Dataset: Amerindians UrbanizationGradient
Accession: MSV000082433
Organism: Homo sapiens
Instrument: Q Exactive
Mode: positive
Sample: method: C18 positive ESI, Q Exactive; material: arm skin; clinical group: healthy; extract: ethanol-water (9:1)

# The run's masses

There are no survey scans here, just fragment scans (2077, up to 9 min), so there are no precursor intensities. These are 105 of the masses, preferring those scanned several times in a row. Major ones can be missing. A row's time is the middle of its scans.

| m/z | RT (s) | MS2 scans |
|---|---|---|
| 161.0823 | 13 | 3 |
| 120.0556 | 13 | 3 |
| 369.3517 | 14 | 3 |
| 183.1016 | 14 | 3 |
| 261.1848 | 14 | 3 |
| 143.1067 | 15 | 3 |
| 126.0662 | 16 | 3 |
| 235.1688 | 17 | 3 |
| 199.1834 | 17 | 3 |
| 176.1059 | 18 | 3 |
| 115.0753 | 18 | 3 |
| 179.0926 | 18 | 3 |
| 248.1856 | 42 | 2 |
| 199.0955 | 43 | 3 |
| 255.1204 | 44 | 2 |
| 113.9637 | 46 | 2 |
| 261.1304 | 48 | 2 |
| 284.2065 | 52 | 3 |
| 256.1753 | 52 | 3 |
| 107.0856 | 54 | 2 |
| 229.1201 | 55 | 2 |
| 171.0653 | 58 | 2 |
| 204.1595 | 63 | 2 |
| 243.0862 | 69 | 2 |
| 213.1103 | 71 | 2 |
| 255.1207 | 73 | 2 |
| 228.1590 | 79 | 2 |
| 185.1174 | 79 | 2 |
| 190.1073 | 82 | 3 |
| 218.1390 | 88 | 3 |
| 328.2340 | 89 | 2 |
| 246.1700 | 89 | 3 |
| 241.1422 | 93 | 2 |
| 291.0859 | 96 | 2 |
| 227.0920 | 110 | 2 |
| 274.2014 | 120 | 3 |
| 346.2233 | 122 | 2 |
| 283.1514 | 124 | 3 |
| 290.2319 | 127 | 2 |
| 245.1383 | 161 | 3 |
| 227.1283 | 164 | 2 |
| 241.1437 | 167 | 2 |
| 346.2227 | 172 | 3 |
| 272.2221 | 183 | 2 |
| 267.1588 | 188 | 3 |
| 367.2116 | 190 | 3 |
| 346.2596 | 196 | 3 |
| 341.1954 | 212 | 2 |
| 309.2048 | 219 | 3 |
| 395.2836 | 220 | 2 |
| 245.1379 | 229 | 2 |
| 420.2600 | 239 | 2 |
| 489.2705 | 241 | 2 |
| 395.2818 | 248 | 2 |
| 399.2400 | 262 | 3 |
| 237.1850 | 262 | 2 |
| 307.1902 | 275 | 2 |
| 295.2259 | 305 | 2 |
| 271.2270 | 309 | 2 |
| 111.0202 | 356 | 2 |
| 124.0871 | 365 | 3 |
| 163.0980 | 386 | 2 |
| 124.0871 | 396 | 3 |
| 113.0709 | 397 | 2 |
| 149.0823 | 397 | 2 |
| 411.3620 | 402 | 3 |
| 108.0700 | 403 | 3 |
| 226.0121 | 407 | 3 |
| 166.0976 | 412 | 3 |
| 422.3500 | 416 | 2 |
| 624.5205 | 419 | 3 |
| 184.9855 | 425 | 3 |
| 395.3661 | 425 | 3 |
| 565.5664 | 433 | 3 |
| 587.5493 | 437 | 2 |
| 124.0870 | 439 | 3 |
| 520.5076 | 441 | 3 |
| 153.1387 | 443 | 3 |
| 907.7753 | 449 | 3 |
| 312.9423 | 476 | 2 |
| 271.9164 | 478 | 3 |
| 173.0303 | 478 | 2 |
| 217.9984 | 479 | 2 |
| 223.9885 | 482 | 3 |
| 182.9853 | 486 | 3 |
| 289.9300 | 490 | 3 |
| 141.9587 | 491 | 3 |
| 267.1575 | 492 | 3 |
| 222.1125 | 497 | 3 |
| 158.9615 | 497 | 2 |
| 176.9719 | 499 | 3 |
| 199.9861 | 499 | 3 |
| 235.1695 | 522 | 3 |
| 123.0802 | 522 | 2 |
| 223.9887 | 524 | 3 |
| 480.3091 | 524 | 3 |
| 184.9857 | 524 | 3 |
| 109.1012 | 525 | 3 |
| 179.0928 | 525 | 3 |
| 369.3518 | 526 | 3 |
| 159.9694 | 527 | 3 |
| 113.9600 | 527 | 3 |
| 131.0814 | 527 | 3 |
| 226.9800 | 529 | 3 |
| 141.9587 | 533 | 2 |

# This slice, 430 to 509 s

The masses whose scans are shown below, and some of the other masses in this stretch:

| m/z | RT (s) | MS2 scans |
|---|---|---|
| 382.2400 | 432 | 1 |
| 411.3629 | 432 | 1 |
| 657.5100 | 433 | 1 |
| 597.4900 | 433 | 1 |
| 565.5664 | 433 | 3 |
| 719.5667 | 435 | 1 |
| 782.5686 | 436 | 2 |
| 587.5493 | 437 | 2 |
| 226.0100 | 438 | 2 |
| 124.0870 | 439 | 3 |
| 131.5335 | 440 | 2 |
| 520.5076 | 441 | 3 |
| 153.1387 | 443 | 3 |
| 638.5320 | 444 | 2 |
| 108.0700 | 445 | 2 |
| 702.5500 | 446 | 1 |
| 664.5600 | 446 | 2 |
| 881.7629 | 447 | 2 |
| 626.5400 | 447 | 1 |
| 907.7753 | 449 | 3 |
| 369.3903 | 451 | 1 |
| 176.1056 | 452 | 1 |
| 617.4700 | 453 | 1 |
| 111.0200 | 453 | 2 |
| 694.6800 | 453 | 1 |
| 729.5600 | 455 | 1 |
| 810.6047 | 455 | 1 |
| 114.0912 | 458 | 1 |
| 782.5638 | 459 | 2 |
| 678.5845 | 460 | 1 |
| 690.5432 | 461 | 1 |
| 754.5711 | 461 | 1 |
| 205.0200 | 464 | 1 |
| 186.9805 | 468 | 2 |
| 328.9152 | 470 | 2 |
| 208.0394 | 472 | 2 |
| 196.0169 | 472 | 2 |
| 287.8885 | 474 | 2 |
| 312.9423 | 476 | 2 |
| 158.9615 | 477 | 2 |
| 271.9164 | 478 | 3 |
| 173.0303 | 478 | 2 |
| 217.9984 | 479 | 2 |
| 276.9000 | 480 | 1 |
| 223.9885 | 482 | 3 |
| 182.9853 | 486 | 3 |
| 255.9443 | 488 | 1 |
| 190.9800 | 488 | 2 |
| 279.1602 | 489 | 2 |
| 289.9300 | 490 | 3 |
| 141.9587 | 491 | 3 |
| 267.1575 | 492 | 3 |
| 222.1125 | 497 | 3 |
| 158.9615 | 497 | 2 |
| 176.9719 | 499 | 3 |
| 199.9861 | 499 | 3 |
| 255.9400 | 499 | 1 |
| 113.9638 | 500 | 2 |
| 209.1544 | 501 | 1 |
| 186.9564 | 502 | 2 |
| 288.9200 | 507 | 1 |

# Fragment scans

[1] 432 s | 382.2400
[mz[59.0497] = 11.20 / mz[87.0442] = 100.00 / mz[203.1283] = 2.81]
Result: Tentative formulas, best first: C21H36NO3S+ 0.13. Low-mass fragments fit 87.0442 C4H7O2+, 59.0497 C3H7O+.

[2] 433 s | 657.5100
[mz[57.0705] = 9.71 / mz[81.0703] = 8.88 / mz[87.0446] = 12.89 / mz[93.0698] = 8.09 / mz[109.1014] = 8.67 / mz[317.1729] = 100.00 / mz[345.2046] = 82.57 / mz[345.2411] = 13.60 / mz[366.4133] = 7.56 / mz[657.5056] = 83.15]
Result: Ion formula probably C39H70NaO6+.
Annotated peaks:
- 57.0705: C4H9+
- 81.0703: C6H9+
- 87.0446: C4H7O2+
- 93.0698: C7H9+
- 109.1014: C8H13+
- 317.1729: C17H26NaO4+
- 345.2046: C19H30NaO4+
- 657.5056: C39H70NaO6+ (precursor)

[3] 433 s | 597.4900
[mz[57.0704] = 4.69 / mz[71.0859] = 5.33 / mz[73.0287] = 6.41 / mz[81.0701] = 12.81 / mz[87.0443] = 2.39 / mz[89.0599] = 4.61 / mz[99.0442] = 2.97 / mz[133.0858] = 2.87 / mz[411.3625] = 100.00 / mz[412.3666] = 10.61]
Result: Tentative formulas, best first: C39H65O4+ 0.23. Low-mass fragments fit 81.0701 C6H9+, 73.0287 C3H5O2+, 71.0859 C5H11+.

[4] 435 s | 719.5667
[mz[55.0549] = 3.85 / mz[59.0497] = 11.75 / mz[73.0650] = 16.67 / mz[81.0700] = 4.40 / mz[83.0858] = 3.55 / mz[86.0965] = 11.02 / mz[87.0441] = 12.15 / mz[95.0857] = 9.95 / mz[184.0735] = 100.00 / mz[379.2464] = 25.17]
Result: Ion formula probably C39H80N2O7P+. A better scan would help confirm this. (p = 0.72).
Annotated peaks:
- 59.0497: C3H7O+
- 73.0650: C4H9O+
- 81.0700: C6H9+
- 86.0965: C5H12N+
- 87.0441: C4H7O2+
- 95.0857: C7H11+
- 184.0735: C5H15NO4P+

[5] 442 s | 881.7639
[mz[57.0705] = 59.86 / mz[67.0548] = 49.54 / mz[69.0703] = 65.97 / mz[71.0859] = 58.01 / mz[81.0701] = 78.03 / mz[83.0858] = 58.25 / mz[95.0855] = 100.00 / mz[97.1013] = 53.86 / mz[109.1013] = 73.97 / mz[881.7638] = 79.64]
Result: Likely formula C57H100O6 ([M+H]+, ion C57H101O6+). A better scan would help confirm this. (p = 0.73).
Annotated peaks:
- 57.0705: C4H9+
- 67.0548: C5H7+
- 69.0703: C5H9+
- 71.0859: C5H11+
- 81.0701: C6H9+
- 83.0858: C6H11+
- 95.0855: C7H11+
- 97.1013: C7H13+
- 109.1013: C8H13+
- 881.7638: C57H101O6+ (precursor)

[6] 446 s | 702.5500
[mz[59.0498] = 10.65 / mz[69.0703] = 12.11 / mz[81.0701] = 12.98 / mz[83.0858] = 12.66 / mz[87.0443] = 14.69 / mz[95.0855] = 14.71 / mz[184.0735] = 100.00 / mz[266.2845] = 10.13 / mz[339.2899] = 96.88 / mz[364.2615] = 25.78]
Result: Low-mass fragments fit 95.0855 C7H11+, 87.0443 C4H7O2+, 83.0858 C6H11+, 81.0701 C6H9+, 69.0703 C5H9+, 59.0498 C3H7O+.

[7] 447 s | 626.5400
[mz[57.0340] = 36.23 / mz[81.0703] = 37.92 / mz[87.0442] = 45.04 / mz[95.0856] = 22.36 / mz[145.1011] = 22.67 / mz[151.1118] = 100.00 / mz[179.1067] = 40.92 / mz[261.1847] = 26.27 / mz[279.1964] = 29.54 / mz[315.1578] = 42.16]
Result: Low-mass fragments fit 145.1011 C11H13+, 95.0856 C7H11+, 87.0442 C4H7O2+, 81.0703 C6H9+, 57.0340 C3H5O+.

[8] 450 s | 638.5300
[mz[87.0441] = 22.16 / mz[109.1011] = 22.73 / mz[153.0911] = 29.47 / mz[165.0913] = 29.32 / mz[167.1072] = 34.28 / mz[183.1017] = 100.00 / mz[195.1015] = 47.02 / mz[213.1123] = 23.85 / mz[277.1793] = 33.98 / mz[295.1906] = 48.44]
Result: Low-mass fragments fit 109.1011 C8H13+, 87.0441 C4H7O2+.

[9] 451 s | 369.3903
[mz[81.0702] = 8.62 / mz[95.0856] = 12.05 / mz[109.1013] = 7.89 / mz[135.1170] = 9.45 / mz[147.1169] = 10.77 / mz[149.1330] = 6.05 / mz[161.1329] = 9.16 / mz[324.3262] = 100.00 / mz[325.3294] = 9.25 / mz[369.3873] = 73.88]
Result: Low-mass fragments fit 161.1329 C12H17+, 149.1330 C11H17+, 147.1169 C11H15+, 135.1170 C10H15+, 109.1013 C8H13+, 95.0856 C7H11+, 81.0702 C6H9+.

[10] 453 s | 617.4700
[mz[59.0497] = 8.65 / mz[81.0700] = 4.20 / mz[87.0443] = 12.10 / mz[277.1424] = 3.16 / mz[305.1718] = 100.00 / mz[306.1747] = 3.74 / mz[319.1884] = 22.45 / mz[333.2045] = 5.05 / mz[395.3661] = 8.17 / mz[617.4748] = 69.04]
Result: Low-mass fragments fit 87.0443 C4H7O2+, 59.0497 C3H7O+.

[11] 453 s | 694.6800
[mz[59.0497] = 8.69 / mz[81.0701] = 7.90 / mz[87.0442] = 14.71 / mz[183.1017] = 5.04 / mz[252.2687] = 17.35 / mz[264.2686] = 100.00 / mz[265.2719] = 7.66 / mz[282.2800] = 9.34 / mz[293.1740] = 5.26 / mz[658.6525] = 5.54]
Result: Tentative formulas, best first: C43H88N3O3+ 0.09. Low-mass fragments fit 87.0442 C4H7O2+, 81.0701 C6H9+, 59.0497 C3H7O+.

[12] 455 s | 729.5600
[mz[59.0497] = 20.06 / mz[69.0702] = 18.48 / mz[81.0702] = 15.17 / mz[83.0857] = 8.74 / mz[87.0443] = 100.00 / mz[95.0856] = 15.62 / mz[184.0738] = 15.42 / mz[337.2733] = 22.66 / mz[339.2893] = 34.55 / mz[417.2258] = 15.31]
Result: Tentative formulas, best first: C40H77N2O9+ 0.10. Low-mass fragments fit 95.0856 C7H11+, 87.0443 C4H7O2+, 83.0857 C6H11+, 81.0702 C6H9+, 69.0702 C5H9+, 59.0497 C3H7O+.

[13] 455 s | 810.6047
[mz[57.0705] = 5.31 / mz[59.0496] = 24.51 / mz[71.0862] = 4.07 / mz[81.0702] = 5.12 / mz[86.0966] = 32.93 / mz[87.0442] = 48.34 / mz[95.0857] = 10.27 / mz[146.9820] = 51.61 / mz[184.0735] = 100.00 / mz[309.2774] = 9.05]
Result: Probably PC 38:4, C46H84NO8P, as [M+H]+. A better scan would help confirm this. (p = 0.83).
Annotated peaks:
- 57.0705: C4H9+
- 59.0496: C3H7O+
- 71.0862: C5H11+
- 81.0702: C6H9+
- 86.0966: C5H12N+
- 87.0442: C4H7O2+
- 95.0857: C7H11+
- 184.0735: C5H15NO4P+

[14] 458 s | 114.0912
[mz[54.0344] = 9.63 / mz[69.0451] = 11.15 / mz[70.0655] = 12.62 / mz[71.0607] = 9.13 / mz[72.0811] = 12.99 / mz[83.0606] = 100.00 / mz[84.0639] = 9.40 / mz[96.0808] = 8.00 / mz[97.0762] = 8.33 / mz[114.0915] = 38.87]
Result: Likely formula C6H11NO ([M+H]+, ion C6H12NO+).

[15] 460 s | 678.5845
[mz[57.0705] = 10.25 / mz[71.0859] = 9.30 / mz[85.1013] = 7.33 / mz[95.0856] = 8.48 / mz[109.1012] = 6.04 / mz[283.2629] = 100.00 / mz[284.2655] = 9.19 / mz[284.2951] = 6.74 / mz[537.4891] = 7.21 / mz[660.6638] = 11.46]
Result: Tentative formulas, best first: C45H76NO3+ 0.33. Low-mass fragments fit 109.1012 C8H13+, 95.0856 C7H11+, 85.1013 C6H13+, 71.0859 C5H11+, 57.0705 C4H9+.

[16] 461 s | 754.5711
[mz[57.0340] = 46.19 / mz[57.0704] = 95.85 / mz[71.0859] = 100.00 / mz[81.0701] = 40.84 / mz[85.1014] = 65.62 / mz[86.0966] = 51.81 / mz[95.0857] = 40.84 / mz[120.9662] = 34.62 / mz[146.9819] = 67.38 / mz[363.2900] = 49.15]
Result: Ion formula probably C43H81NO7P+. (p = 0.86). Likely class: Glycerophospholipids.
Annotated peaks:
- 57.0340: C3H5O+
- 57.0704: C4H9+
- 71.0859: C5H11+
- 81.0701: C6H9+
- 85.1014: C6H13+
- 86.0966: C5H12N+
- 95.0857: C7H11+
- 363.2900: C23H39O3+

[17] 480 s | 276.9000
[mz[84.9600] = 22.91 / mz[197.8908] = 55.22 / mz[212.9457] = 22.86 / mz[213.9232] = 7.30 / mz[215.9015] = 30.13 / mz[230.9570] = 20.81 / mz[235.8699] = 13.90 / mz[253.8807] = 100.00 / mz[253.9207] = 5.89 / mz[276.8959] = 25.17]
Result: Reads as inorganic or metal-containing ion. (p = 0.80)

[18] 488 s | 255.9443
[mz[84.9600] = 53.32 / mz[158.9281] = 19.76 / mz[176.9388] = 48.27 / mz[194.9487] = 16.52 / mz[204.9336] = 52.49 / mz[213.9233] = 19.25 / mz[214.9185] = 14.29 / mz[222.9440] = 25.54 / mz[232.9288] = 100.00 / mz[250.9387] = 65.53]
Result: Reads as inorganic or metal-containing ion. (p = 0.80)

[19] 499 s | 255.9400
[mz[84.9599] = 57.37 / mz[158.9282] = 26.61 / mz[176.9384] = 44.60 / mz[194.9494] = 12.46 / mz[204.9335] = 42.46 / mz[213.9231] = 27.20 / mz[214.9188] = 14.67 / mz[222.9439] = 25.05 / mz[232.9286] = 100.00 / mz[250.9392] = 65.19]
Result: Reads as inorganic or metal-containing ion. (p = 0.80)

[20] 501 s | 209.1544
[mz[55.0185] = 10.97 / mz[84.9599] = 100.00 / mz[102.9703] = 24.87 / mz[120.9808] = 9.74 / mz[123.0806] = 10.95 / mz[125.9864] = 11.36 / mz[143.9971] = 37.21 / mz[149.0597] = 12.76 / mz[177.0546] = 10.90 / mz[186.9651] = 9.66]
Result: Composition C13H21O2+; not identified further. A better scan would help confirm this. Some main peaks are unassigned, so the spectrum may be mixed.

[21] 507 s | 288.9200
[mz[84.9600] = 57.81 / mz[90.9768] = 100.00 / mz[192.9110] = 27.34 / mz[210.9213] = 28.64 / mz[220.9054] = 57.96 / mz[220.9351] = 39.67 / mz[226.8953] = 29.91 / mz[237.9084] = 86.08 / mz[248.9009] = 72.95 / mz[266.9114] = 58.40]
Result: Reads as inorganic or metal-containing ion. (p = 0.80)

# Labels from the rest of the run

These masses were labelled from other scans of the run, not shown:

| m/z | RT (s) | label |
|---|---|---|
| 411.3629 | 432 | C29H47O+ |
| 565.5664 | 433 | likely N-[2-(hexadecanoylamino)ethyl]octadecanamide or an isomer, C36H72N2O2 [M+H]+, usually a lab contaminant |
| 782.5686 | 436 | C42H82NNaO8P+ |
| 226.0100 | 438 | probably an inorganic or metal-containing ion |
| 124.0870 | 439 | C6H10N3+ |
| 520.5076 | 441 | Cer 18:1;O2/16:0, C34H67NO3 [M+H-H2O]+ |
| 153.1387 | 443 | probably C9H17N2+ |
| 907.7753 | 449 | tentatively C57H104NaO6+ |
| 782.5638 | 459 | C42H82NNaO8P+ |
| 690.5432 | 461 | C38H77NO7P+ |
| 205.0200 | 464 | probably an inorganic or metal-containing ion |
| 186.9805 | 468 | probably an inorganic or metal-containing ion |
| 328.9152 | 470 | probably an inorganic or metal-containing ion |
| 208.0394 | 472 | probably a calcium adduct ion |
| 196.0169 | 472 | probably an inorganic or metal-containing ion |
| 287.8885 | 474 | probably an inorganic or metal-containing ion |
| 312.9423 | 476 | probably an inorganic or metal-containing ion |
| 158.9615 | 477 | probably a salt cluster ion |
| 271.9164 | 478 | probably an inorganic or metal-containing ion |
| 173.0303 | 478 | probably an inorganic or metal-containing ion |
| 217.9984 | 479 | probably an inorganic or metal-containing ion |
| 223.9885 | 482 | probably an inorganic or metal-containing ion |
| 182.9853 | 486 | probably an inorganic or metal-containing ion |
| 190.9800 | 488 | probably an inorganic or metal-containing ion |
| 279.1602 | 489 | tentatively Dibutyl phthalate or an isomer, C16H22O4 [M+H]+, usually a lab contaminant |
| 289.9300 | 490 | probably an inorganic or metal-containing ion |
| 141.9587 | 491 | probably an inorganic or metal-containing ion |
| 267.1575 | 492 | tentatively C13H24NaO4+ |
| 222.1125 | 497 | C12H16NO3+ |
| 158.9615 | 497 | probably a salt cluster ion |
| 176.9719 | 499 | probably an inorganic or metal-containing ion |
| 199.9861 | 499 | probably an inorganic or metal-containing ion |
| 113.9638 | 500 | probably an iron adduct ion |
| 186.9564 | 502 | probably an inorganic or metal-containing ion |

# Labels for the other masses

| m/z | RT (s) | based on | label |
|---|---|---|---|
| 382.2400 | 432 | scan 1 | unassigned |
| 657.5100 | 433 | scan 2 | tentatively C39H70NaO6+ |
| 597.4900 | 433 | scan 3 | unassigned |
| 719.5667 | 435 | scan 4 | tentatively C39H80N2O7P+ |
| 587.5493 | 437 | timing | probably [M+Na]+ of the molecule that gives 565.5664 (likely N-[2-(hexadecanoylamino)ethyl]octadecanamide or an isomer), usually a lab contaminant |
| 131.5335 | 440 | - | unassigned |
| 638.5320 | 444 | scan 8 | unassigned |
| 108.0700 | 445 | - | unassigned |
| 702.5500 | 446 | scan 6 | unassigned |
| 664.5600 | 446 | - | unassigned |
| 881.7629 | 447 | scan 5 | probably C57H100O6 [M+H]+ |
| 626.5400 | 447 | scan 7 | unassigned |
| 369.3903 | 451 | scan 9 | unassigned |
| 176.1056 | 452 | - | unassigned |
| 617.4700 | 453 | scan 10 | unassigned |
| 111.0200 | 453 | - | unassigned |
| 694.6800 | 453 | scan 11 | unassigned |
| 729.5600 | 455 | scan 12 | unassigned |
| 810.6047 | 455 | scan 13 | likely PC 38:4, C46H84NO8P [M+H]+ |
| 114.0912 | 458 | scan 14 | probably C6H11NO [M+H]+ |
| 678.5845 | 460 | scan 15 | unassigned |
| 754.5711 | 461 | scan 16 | tentatively C43H81NO7P+ |
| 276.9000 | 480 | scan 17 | probably an inorganic or metal-containing ion |
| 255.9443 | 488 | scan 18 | probably an inorganic or metal-containing ion |
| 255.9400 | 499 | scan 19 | probably an inorganic or metal-containing ion |
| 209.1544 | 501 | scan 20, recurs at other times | probably C13H21O2+ (the spectrum may be mixed) (perhaps background, or a peak's tail) |
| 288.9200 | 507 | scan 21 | probably an inorganic or metal-containing ion |

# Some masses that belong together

- At 433 s, 2 masses probably come from one molecule, likely N-[2-(hexadecanoylamino)ethyl]octadecanamide or an isomer (C36H72N2O2), usually a lab contaminant: 565.5664 [M+H]+ and 587.5493 [M+Na]+.